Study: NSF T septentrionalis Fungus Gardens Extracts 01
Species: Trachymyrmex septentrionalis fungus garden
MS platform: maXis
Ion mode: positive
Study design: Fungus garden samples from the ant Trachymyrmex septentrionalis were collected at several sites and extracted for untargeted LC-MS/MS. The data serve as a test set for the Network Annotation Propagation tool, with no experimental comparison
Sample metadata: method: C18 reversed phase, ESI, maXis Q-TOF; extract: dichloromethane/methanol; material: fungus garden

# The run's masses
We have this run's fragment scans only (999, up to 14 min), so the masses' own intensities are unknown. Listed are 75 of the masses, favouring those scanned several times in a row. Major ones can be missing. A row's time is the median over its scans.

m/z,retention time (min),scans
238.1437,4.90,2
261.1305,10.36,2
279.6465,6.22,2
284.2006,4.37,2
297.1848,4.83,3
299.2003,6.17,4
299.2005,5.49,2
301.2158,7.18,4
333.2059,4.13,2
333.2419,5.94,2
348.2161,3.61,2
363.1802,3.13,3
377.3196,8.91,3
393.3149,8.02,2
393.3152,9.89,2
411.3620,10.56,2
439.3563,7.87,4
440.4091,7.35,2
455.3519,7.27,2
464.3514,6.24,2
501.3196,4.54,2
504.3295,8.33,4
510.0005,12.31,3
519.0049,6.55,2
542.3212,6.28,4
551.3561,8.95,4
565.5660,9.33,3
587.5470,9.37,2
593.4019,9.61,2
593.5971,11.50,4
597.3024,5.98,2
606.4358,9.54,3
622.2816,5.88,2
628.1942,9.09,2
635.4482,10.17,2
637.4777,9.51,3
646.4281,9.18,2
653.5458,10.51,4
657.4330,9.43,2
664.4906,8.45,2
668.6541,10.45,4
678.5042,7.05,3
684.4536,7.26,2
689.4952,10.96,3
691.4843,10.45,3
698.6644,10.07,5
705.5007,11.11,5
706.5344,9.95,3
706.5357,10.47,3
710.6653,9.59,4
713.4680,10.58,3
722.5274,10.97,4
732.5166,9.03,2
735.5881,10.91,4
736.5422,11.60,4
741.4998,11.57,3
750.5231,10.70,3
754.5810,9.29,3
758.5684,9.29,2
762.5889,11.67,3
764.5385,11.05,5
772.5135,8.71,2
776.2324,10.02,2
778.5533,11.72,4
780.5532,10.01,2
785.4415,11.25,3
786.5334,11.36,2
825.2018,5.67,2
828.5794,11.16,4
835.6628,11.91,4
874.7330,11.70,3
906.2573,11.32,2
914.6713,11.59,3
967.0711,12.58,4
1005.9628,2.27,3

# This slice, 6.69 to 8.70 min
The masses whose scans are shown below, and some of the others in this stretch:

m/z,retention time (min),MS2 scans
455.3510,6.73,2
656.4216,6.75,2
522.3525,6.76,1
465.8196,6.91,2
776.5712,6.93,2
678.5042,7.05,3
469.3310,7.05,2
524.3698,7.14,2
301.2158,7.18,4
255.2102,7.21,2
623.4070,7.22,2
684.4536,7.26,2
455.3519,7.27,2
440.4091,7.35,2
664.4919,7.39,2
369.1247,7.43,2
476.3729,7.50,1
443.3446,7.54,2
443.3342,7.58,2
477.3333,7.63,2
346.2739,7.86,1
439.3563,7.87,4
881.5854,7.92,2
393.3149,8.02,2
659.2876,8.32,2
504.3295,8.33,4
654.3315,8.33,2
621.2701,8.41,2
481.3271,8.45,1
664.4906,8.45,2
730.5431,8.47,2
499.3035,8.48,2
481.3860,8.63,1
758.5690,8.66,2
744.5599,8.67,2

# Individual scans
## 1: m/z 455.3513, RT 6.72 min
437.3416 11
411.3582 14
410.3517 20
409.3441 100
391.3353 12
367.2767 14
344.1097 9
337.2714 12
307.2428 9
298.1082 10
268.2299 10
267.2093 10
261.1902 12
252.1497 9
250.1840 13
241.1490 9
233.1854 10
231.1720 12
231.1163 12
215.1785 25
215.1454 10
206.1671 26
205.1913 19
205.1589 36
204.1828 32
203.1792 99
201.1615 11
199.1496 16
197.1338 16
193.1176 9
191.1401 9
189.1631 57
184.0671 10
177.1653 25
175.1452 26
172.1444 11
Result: Composition C30H47O3+; not identified further. (p = 1.00).
Peaks: 189.1631 = C14H21+; 203.1792 = C15H23+; 205.1589 = C14H21O+; 206.1671 = C14H22O+•; 215.1785 = C16H23+; 231.1163 = C18H15+; 267.2093 = C20H27+; 307.2428 = C23H31+; 391.3353 = C29H43+ (loss of CH2O2 + H2O); 409.3441 = C29H45O+ (loss of CH2O2); 437.3416 = C30H45O2+ (loss of H2O)
Possible structures (probability): Hederagenin, CC1(C)CCC2(C(=O)O)CCC3(C)C(=CCC4C5(C)CCC(O)C(C)(CO)C5CCC43C)C2C1 as [M+H-H2O]+, p=11%; oleanonic acid, CC1(C)CCC2(C(=O)O)CCC3(C)C(=CCC4C5(C)CCC(=O)C(C)(C)C5CCC43C)C2C1 as [M+H]+, p=5%; Corosolic acid, CC1CCC2(C(=O)O)CCC3(C)C(=CCC4C5(C)CC(O)C(O)C(C)(C)C5CCC43C)C2C1C as [M+H-H2O]+, p=5%; Maslinic acid, CC1(C)CCC2(C(=O)O)CCC3(C)C(=CCC4C5(C)CC(O)C(O)C(C)(C)C5CCC43C)C2C1 as [M+H-H2O]+, p=4%; not listed, p=75%

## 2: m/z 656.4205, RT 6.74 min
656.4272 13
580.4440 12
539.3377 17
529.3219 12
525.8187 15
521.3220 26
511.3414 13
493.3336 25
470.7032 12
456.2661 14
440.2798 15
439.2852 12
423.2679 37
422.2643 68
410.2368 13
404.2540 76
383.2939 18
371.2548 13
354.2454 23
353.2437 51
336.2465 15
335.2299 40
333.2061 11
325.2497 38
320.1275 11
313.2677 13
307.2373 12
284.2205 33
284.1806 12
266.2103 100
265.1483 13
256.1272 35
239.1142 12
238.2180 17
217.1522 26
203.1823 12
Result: C32H58N5O9+; most likely C32H57N5O9 as [M+H]+. No structure assigned. (p = 0.94).
Peaks: 239.1142 = C10H15N4O3+; 266.2103 = C16H28NO2+; 284.1806 = C10H26N3O6+; 307.2373 = C18H31N2O2+; 320.1275 = C20H18NO3+; 325.2497 = C18H33N2O3+; 353.2437 = C19H33N2O4+; 371.2548 = C19H35N2O5+; 383.2939 = C26H39O2+; 404.2540 = C22H34N3O4+; 422.2643 = C22H36N3O5+; 456.2661 = C17H38N5O9+; 511.3414 = C30H45N3O4+•; 521.3220 = C28H45N2O7+; 529.3219 = C25H45N4O8+; 656.4272 = precursor
Possible structures for C32H57N5O9 [M+H]+ (probability): Stephensiolide G, CCCCCCCCCCCC(=O)NC1C(=O)NC(CO)C(=O)NC(CO)C(=O)NC(C(C)C)C(=O)NC(C(C)C)C(=O)OC1C, p=18%; not listed, p=82%

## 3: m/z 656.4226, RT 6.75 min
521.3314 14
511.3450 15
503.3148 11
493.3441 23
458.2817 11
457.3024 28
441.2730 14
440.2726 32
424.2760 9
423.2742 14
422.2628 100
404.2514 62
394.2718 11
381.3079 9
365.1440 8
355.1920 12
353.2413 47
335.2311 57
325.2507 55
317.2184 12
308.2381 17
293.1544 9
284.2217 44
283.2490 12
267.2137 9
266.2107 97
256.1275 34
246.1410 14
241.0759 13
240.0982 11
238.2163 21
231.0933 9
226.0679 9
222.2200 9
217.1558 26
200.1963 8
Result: C32H58N5O9+; most likely C32H57N5O9 as [M+H]+. No structure assigned. (p = 0.96).
Peaks: 231.0933 = C4H15N4O7+; 238.2163 = C15H28NO+; 240.0982 = C10H14N3O4+; 241.0759 = C17H9N2+; 246.1410 = C19H18+•; 266.2107 = C16H28NO2+; 283.2490 = C15H31N4O+; 284.2217 = C16H30NO3+; 293.1544 = C20H21O2+; 308.2381 = C22H30N+; 317.2184 = C14H29N4O4+; 355.1920 = C23H23N4+; 381.3079 = C17H41N4O5+; 394.2718 = C23H38O5+•; 422.2628 = C22H36N3O5+; 423.2742 = C24H39O6+; 424.2760 = C17H38N5O7+; 457.3024 = C22H41N4O6+; 458.2817 = C17H40N5O9+; 493.3441 = C31H45N2O3+; 521.3314 = C27H45N4O6+
Possible structures for C32H57N5O9 [M+H]+ (probability): Stephensiolide G, CCCCCCCCCCCC(=O)NC1C(=O)NC(CO)C(=O)NC(CO)C(=O)NC(C(C)C)C(=O)NC(C(C)C)C(=O)OC1C, p=18%; not listed, p=82%

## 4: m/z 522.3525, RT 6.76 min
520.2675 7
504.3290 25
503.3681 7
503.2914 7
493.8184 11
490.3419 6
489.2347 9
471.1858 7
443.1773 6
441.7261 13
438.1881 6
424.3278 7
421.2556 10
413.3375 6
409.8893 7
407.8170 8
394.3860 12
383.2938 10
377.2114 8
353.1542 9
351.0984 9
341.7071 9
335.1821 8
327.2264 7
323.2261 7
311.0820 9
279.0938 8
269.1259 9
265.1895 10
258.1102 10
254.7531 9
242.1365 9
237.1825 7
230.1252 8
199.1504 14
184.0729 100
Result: Ion formula probably C26H53NO7P+. This scan alone may not settle the call. (p = 0.86).
Peaks: 184.0729 = C5H15NO4P+; 258.1102 = C8H21NO6P+

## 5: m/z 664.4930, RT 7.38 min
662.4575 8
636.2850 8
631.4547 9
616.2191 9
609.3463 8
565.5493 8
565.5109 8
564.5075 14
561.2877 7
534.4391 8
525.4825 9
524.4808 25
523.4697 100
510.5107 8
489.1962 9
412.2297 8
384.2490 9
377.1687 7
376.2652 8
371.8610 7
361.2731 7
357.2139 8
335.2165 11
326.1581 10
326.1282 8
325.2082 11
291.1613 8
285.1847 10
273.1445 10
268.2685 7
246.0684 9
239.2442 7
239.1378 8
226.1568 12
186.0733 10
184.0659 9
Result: [M+H]+ of PE 30:0, C35H70NO8P (rule-based lipid annotation).
Peaks: 226.1568 = C9H25NO3P+; 285.1847 = C19H25O2+; 361.2731 = C23H37O3+; 384.2490 = C17H39NO6P+; 523.4697 = C33H63O4+

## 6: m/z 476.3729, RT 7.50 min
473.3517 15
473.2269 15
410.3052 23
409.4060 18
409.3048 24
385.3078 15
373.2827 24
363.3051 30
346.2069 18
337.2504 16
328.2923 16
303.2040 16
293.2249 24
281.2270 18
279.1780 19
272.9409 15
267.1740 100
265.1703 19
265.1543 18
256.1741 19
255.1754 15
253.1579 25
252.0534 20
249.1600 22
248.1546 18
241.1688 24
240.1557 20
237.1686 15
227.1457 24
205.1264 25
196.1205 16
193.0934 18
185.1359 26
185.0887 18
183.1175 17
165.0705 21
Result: Ion formula probably C29H50NO4+. Some main peaks are unassigned, so the spectrum may be mixed.

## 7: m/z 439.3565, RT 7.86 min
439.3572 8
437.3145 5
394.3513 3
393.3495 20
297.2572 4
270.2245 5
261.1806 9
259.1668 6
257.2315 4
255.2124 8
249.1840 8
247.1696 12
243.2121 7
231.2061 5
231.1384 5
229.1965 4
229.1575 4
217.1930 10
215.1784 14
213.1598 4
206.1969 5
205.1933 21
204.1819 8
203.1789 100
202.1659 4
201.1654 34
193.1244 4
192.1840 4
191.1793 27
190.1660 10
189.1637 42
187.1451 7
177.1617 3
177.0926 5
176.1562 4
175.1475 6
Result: Composition C30H47O2+; not identified further. (p = 1.00). Class: Prenol lipids.
Peaks: 175.1475 = C13H19+; 189.1637 = C14H21+; 191.1793 = C14H23+; 203.1789 = C15H23+; 215.1784 = C16H23+; 229.1575 = C16H21O+; 231.1384 = C15H19O2+; 247.1696 = C16H23O2+; 249.1840 = C16H25O2+; 393.3495 = C29H45+ (loss of CH2O2); 439.3572 = precursor

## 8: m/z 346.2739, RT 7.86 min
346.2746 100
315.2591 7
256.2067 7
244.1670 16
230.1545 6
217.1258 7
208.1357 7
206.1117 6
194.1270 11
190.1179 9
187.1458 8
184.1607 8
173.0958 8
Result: Ion formula probably C22H36NO2+.

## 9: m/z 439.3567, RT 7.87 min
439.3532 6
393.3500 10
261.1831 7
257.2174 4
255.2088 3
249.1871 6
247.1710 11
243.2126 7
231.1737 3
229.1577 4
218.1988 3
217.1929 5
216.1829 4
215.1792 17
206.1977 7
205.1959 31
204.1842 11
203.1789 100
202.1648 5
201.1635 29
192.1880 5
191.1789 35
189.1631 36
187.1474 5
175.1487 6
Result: Composition C30H47O2+; not identified further. (p = 1.00). Class: Prenol lipids.
Peaks: 175.1487 = C13H19+; 187.1474 = C14H19+; 189.1631 = C14H21+; 191.1789 = C14H23+; 201.1635 = C15H21+; 203.1789 = C15H23+; 215.1792 = C16H23+; 229.1577 = C16H21O+; 393.3500 = C29H45+ (loss of CH2O2); 439.3532 = precursor

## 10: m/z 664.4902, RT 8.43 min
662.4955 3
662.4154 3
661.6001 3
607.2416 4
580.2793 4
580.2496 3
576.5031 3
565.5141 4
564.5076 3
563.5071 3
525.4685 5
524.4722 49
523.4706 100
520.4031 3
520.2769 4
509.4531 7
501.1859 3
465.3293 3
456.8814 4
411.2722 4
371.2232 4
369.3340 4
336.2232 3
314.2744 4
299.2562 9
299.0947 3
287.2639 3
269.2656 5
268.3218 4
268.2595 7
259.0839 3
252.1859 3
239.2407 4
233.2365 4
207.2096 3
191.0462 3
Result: Level 3: PE 30:0 | C35H70NO8P | [M+H]+.
Peaks: 523.4706 = C33H63O4+

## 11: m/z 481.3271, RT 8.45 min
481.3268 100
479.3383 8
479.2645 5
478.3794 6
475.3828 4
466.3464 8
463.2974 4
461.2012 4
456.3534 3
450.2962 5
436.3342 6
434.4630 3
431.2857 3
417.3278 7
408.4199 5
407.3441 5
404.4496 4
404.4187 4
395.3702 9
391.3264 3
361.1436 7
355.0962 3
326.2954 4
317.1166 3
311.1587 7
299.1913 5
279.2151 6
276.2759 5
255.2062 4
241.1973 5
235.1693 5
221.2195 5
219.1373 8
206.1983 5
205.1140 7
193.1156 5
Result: Ion formula probably C29H46NaO4+. This ion alone may not settle the call.

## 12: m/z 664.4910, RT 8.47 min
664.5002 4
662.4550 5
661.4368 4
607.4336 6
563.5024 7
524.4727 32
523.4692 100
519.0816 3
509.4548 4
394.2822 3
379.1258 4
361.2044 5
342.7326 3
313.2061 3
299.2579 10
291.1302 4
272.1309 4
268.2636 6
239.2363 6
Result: [M+H]+ of PE 30:0, C35H70NO8P (rule-based lipid annotation). Sum composition; the individual chains are not resolved.
Peaks: 239.2363 = C16H31O+; 268.2636 = C17H34NO+; 299.2579 = C18H35O3+; 523.4692 = C33H63O4+; 607.4336 = C32H64O8P+ (loss of C3H7N)

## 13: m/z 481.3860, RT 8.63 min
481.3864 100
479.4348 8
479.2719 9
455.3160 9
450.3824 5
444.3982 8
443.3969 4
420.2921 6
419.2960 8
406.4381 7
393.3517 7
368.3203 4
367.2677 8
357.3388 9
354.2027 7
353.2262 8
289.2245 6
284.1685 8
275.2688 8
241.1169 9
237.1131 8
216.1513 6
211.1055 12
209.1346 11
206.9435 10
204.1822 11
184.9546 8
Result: Ion formula probably C27H54NaO5+. This ion alone may not settle the call.

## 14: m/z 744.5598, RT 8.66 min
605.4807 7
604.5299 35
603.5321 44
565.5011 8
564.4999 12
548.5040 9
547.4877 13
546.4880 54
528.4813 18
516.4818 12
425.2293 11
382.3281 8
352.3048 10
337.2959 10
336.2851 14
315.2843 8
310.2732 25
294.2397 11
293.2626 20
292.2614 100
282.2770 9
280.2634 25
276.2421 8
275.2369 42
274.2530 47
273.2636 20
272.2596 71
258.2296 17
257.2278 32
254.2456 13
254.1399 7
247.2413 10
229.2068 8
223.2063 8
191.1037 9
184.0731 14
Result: Composition C41H78NO10+; not identified further.

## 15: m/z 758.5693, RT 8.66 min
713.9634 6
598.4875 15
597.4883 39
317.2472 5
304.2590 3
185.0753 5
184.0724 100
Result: PC 34:2, C42H80NO8P, [M+H]+; phosphatidylcholine by its class-specific fragments. Sum composition; the individual chains are not resolved.
Peaks: 184.0724 = C5H15NO4P+; 317.2472 = C21H33O2+; 597.4883 = C39H65O4+

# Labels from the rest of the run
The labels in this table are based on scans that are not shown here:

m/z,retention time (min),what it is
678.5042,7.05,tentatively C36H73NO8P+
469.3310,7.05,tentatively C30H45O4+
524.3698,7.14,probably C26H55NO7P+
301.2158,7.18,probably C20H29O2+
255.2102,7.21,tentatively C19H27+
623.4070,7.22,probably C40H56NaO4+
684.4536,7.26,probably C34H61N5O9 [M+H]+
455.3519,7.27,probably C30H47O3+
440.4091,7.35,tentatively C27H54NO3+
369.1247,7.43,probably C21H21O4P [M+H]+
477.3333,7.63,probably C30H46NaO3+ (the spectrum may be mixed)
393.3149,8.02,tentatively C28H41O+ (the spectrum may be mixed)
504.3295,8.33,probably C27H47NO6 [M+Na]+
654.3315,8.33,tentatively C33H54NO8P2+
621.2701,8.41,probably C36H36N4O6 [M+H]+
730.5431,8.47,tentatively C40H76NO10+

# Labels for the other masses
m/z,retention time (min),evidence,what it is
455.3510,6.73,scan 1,C30H47O3+
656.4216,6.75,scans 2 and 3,probably C32H57N5O9 [M+H]+
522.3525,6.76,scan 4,tentatively C26H53NO7P+
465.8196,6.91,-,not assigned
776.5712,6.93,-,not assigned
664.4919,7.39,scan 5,"PE 30:0, C35H70NO8P [M+H]+"
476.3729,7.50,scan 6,tentatively C29H50NO4+ (the spectrum may be mixed)
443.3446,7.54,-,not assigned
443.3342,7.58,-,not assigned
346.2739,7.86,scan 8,tentatively C22H36NO2+
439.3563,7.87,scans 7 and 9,C30H47O2+
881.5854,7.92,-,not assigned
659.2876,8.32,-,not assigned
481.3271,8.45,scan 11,tentatively C29H46NaO4+
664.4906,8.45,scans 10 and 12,"PE 30:0, C35H70NO8P [M+H]+"
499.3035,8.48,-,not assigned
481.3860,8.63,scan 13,tentatively C27H54NaO5+
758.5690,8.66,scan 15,"PC 34:2, C42H80NO8P [M+H]+"
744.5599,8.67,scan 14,probably C41H78NO10+